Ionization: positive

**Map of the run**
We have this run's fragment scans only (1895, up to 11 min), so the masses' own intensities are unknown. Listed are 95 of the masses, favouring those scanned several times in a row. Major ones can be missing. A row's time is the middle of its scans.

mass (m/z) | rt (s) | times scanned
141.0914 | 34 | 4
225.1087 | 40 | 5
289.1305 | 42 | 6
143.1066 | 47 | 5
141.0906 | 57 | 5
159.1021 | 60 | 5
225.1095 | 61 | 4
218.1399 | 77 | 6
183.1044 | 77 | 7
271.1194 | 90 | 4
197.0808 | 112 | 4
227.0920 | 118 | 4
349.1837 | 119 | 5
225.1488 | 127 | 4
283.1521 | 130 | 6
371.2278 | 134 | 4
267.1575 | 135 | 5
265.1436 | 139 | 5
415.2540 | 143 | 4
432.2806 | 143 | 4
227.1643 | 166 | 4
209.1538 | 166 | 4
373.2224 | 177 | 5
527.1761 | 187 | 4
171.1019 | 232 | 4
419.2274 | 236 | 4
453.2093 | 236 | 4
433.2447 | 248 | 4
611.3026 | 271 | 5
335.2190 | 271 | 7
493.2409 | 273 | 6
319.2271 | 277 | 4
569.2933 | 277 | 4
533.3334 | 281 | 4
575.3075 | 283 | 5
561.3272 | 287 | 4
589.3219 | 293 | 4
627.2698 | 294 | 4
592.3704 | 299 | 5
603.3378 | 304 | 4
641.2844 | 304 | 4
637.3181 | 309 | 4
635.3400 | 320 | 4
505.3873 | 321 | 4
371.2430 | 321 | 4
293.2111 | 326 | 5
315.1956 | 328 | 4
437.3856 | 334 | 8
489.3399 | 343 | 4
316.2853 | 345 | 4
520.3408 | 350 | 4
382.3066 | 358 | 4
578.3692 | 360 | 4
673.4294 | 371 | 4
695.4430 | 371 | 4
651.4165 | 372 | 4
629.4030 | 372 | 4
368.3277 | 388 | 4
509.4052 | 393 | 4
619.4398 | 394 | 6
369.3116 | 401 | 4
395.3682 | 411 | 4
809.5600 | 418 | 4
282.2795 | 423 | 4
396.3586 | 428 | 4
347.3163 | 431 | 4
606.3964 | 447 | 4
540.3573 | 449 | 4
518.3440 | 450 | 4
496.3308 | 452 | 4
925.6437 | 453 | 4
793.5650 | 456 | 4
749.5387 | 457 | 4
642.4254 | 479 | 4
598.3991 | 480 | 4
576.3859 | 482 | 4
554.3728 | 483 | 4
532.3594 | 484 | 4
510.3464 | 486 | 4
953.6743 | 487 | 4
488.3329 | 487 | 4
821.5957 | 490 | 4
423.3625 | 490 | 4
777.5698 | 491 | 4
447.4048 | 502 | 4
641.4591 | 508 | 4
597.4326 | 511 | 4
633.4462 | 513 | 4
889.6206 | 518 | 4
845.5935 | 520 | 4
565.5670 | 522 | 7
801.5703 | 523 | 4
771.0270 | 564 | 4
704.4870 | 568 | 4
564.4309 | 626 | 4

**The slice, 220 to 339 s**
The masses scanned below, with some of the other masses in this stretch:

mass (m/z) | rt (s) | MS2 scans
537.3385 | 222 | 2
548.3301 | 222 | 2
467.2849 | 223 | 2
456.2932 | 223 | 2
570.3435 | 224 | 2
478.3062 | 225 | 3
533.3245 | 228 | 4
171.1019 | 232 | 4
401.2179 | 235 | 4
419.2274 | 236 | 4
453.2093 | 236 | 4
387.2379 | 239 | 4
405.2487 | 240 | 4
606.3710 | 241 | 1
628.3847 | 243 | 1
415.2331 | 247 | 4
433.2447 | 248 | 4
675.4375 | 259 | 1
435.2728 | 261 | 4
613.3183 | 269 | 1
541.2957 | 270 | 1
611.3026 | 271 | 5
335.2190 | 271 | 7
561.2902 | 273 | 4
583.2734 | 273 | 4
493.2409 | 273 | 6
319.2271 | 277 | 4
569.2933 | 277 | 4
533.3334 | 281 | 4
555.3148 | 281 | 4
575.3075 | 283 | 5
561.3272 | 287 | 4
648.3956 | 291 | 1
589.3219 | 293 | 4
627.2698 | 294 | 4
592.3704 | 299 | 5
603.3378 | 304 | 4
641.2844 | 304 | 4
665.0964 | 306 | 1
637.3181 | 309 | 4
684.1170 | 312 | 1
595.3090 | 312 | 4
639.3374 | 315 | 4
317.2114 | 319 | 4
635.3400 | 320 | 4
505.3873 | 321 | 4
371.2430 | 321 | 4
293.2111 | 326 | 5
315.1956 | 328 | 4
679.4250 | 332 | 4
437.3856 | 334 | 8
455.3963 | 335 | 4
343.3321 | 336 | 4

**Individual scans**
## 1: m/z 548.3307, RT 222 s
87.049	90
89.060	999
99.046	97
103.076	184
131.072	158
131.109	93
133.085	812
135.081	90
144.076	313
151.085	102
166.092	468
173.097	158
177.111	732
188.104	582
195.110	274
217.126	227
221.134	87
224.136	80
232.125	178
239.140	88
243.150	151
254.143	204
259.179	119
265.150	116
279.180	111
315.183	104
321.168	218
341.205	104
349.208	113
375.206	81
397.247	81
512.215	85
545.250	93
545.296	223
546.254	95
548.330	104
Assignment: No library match. No confident formula. By mass alone: 144.076 C5H10N3O2+, 89.060 C4H9O2+. Possible markers: 89.060 (polyethylene glycol unit).

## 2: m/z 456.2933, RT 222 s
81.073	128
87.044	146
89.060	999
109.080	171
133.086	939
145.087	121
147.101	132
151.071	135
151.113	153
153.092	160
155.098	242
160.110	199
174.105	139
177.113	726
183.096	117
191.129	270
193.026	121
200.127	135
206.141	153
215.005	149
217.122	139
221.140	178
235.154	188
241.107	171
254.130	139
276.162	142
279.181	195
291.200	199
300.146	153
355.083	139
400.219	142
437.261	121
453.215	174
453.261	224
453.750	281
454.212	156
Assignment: Ion formula probably C24H42NO7+. This scan alone may not settle the call.

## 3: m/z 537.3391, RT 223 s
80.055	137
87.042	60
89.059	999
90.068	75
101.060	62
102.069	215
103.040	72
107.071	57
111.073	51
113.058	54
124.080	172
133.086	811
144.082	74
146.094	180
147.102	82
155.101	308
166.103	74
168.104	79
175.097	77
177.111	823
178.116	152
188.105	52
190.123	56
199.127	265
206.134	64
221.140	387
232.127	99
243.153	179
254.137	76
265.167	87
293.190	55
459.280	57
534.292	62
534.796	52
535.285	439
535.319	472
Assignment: Ion formula probably C27H54O6PS+. This scan alone may not settle the call.

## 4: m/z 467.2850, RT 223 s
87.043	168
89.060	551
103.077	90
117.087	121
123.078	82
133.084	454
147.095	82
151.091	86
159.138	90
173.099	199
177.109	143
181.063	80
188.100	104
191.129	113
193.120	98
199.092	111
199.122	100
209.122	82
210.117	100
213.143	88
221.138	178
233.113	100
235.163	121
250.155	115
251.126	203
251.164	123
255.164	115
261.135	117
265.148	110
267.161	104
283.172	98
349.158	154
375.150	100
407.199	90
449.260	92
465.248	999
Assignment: Ion formula probably C22H43O10+. This scan alone may not settle the call. Much of the strong signal is not assigned to this ion.

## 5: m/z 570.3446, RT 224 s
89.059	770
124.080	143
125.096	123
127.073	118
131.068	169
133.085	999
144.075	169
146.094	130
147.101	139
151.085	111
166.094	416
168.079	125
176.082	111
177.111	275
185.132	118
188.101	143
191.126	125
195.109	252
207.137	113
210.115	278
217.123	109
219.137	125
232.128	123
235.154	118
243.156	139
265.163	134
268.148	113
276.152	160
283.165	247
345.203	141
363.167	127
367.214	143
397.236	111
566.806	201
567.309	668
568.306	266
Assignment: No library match. No confident formula. By mass alone: 125.096 C8H13O+, 89.059 C4H9O2+. Possible markers: 89.059 (polyethylene glycol unit).

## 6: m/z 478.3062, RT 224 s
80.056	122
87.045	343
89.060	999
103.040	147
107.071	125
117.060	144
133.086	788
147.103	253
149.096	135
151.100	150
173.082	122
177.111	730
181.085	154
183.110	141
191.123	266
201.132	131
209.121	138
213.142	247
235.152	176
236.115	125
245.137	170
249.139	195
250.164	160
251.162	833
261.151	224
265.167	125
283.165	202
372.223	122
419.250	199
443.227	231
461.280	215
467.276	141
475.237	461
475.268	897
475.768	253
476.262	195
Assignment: Ion formula probably C29H40N3O3+.

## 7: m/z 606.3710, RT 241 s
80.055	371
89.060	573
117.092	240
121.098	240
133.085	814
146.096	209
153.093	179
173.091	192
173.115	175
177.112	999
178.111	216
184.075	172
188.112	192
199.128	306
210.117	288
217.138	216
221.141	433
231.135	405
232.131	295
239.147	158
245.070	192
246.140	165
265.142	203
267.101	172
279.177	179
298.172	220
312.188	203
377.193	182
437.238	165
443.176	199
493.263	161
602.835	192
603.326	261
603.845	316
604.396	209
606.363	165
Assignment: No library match. No confident formula. By mass alone: 146.096 C10H12N+, 89.060 C4H9O2+. Possible markers: 89.060 (polyethylene glycol unit).

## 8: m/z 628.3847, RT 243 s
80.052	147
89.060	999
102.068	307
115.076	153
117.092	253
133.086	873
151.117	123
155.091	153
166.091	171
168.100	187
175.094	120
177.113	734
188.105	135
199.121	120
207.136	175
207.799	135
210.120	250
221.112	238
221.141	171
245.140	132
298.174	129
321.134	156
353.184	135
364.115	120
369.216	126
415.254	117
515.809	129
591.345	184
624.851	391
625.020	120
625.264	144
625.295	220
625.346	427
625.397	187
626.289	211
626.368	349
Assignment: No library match. No confident formula. By mass alone: 117.092 C6H13O2+, 115.076 C6H11O2+, 89.060 C4H9O2+. Possible markers: 89.060 (polyethylene glycol unit).

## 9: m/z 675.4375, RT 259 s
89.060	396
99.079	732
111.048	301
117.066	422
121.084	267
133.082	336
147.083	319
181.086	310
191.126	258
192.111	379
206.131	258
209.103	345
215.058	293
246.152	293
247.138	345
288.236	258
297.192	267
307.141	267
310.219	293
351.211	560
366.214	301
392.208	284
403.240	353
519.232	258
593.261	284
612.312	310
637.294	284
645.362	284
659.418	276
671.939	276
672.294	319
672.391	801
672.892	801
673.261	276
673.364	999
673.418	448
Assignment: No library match. No confident formula. By mass alone: 117.066 C4H9N2O2+, 89.060 C4H9O2+. Possible markers: 89.060 (polyethylene glycol unit).

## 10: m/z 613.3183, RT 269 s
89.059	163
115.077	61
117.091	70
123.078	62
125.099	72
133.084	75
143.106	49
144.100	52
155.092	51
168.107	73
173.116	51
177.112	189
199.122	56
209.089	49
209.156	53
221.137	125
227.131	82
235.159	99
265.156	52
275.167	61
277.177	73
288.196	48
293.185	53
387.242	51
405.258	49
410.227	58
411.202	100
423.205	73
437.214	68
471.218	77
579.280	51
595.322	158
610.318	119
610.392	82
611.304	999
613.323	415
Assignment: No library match. No confident formula. By mass alone: 155.092 C6H11N4O+, 117.091 C6H13O2+, 89.059 C4H9O2+. Possible markers: 89.059 (polyethylene glycol unit).

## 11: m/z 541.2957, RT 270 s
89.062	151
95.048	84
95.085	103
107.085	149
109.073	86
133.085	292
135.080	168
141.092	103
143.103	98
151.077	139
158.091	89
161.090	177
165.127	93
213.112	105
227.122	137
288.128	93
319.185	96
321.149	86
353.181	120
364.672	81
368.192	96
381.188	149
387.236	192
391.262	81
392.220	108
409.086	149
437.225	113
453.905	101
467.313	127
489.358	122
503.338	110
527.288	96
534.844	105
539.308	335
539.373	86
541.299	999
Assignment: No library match. No confident formula. By mass alone: 165.127 C11H17O+, 95.085 C7H11+.

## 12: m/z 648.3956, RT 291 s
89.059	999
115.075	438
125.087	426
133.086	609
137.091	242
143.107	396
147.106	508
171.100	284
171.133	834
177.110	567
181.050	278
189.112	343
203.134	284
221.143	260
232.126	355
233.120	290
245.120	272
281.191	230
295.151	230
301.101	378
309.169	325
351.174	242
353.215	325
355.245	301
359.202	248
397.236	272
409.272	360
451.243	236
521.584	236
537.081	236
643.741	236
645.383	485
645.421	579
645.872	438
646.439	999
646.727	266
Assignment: Ion formula probably C32H58NO12+.

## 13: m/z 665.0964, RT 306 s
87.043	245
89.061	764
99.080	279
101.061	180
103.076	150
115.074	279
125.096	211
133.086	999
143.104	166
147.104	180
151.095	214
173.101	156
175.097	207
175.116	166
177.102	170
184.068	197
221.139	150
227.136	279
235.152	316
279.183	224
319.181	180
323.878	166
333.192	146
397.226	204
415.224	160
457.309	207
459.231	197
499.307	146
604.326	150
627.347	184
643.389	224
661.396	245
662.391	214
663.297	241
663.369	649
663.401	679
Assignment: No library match. No confident formula. By mass alone: 125.096 C8H13O+, 103.076 C5H11O2+, 99.080 C6H11O+.

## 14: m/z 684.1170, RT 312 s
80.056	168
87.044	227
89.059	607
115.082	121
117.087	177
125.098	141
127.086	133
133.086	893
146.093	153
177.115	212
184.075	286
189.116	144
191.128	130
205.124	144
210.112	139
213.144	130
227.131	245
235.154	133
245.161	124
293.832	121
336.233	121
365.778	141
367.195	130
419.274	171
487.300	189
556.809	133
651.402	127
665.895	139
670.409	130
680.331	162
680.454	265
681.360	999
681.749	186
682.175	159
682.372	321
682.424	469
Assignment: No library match. No confident formula. By mass alone: 89.059 C4H9O2+, 87.044 C4H7O2+. Possible markers: 89.059 (polyethylene glycol unit).

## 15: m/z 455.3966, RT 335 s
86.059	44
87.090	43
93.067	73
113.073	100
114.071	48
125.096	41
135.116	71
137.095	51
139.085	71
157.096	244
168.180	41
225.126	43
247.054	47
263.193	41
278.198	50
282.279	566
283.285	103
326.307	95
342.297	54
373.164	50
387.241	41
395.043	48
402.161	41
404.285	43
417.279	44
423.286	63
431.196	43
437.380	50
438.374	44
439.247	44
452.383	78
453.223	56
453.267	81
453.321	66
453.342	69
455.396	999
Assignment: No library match. Ranked ion formulas (unconfirmed): C25H51N4O3+ 0.31. By mass alone: 135.116 C10H15+, 125.096 C8H13O+, 86.059 C4H8NO+.

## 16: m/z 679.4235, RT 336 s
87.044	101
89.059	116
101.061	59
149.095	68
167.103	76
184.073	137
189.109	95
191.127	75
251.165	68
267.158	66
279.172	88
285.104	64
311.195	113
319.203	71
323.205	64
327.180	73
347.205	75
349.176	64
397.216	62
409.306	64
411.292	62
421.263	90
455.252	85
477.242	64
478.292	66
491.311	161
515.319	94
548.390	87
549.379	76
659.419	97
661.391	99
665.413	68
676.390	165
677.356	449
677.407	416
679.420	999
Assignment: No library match. No confident formula. Losses from the precursor: HF to 659.419. By mass alone: 87.044 C4H7O2+.

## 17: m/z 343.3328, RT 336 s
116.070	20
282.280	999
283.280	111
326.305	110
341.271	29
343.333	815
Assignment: Ion C20H43N2O2+, likely [M+H]+ of C20H42N2O2; structure open. This scan alone may not settle the call. Confidence 0.76.
Fragment ions: m/z 343.333 C20H43N2O2+ precursor; m/z 326.305 C20H40NO2+ (NH3 lost); m/z 282.280 C18H36NO+ (C2H7NO lost)

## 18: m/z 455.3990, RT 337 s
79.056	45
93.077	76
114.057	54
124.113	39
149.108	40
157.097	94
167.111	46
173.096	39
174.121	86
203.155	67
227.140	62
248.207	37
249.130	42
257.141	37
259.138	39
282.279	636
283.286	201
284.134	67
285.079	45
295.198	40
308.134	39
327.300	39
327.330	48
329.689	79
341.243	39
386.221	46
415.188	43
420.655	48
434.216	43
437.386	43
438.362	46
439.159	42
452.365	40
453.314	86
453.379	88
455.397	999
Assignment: Ion formula probably C30H51N2O+. Confidence 0.58.
Fragment ions: m/z 455.397 C30H51N2O+ precursor; m/z 282.279 C18H36NO+ (C12H15N lost); m/z 203.155 C13H19N2+; m/z 173.096 C12H13O+; m/z 149.108 C9H13N2+; m/z 124.113 C8H14N+

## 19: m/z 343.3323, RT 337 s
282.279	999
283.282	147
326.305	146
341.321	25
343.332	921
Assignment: Ion C20H43N2O2+, likely [M+H]+ of C20H42N2O2; structure open. This scan alone may not settle the call. Confidence 0.76.
Fragment ions: m/z 343.332 C20H43N2O2+ precursor; m/z 326.305 C20H40NO2+ (NH3 lost); m/z 282.279 C18H36NO+ (C2H7NO lost)

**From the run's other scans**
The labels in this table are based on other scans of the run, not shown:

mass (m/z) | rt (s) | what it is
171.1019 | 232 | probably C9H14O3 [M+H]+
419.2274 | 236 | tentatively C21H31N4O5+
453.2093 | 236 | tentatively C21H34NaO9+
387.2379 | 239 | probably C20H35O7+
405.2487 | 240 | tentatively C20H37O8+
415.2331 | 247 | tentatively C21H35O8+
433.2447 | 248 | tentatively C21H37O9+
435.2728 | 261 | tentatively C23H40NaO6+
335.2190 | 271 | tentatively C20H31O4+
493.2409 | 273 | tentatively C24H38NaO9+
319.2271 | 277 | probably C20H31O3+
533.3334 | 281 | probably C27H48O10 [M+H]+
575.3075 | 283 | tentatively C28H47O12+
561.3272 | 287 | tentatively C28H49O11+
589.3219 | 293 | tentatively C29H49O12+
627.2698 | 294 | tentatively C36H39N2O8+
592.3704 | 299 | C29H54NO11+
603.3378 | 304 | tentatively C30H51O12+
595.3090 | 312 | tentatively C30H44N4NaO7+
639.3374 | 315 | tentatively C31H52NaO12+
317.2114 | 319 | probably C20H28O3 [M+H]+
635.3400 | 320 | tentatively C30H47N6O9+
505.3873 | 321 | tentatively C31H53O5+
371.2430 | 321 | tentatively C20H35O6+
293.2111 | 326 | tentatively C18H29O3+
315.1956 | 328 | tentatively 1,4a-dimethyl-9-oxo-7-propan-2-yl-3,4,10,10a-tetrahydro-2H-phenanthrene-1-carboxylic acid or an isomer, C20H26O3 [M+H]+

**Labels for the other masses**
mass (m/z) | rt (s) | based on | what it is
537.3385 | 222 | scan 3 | tentatively C27H54O6PS+, in a PEG-type series, so probably a contaminant
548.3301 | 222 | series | probably an ethoxylated polymer, in a series with steps of C2H4O
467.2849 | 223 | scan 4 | tentatively C22H43O10+ (the spectrum may be mixed), in a PEG-type series, so probably a contaminant
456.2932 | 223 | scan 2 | tentatively C24H42NO7+, in a PEG-type series, so probably a contaminant
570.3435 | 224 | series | probably an ethoxylated polymer, in a series with steps of C2H4O
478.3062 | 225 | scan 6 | tentatively C29H40N3O3+
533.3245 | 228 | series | probably an ethoxylated polymer, in a series with steps of C2H4O
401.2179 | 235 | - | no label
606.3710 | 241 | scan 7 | no label
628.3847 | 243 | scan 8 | no label
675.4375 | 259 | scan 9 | no label
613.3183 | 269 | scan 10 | no label
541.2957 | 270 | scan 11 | no label
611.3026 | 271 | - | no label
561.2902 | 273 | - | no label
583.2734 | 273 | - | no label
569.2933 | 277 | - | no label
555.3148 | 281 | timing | probably [M+Na]+ of the molecule that gives 533.3334 (C27H48O10)
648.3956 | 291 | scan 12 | tentatively C32H58NO12+
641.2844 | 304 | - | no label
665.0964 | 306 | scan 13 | no label
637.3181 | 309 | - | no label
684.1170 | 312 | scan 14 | no label
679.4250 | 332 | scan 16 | no label
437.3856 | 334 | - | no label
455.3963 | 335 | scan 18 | tentatively C30H51N2O+
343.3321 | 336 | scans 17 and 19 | probably C20H42N2O2 [M+H]+

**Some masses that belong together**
- At 281 s, 2 masses probably come from one molecule, C27H48O10: 533.3334 [M+H]+ and 555.3148 [M+Na]+.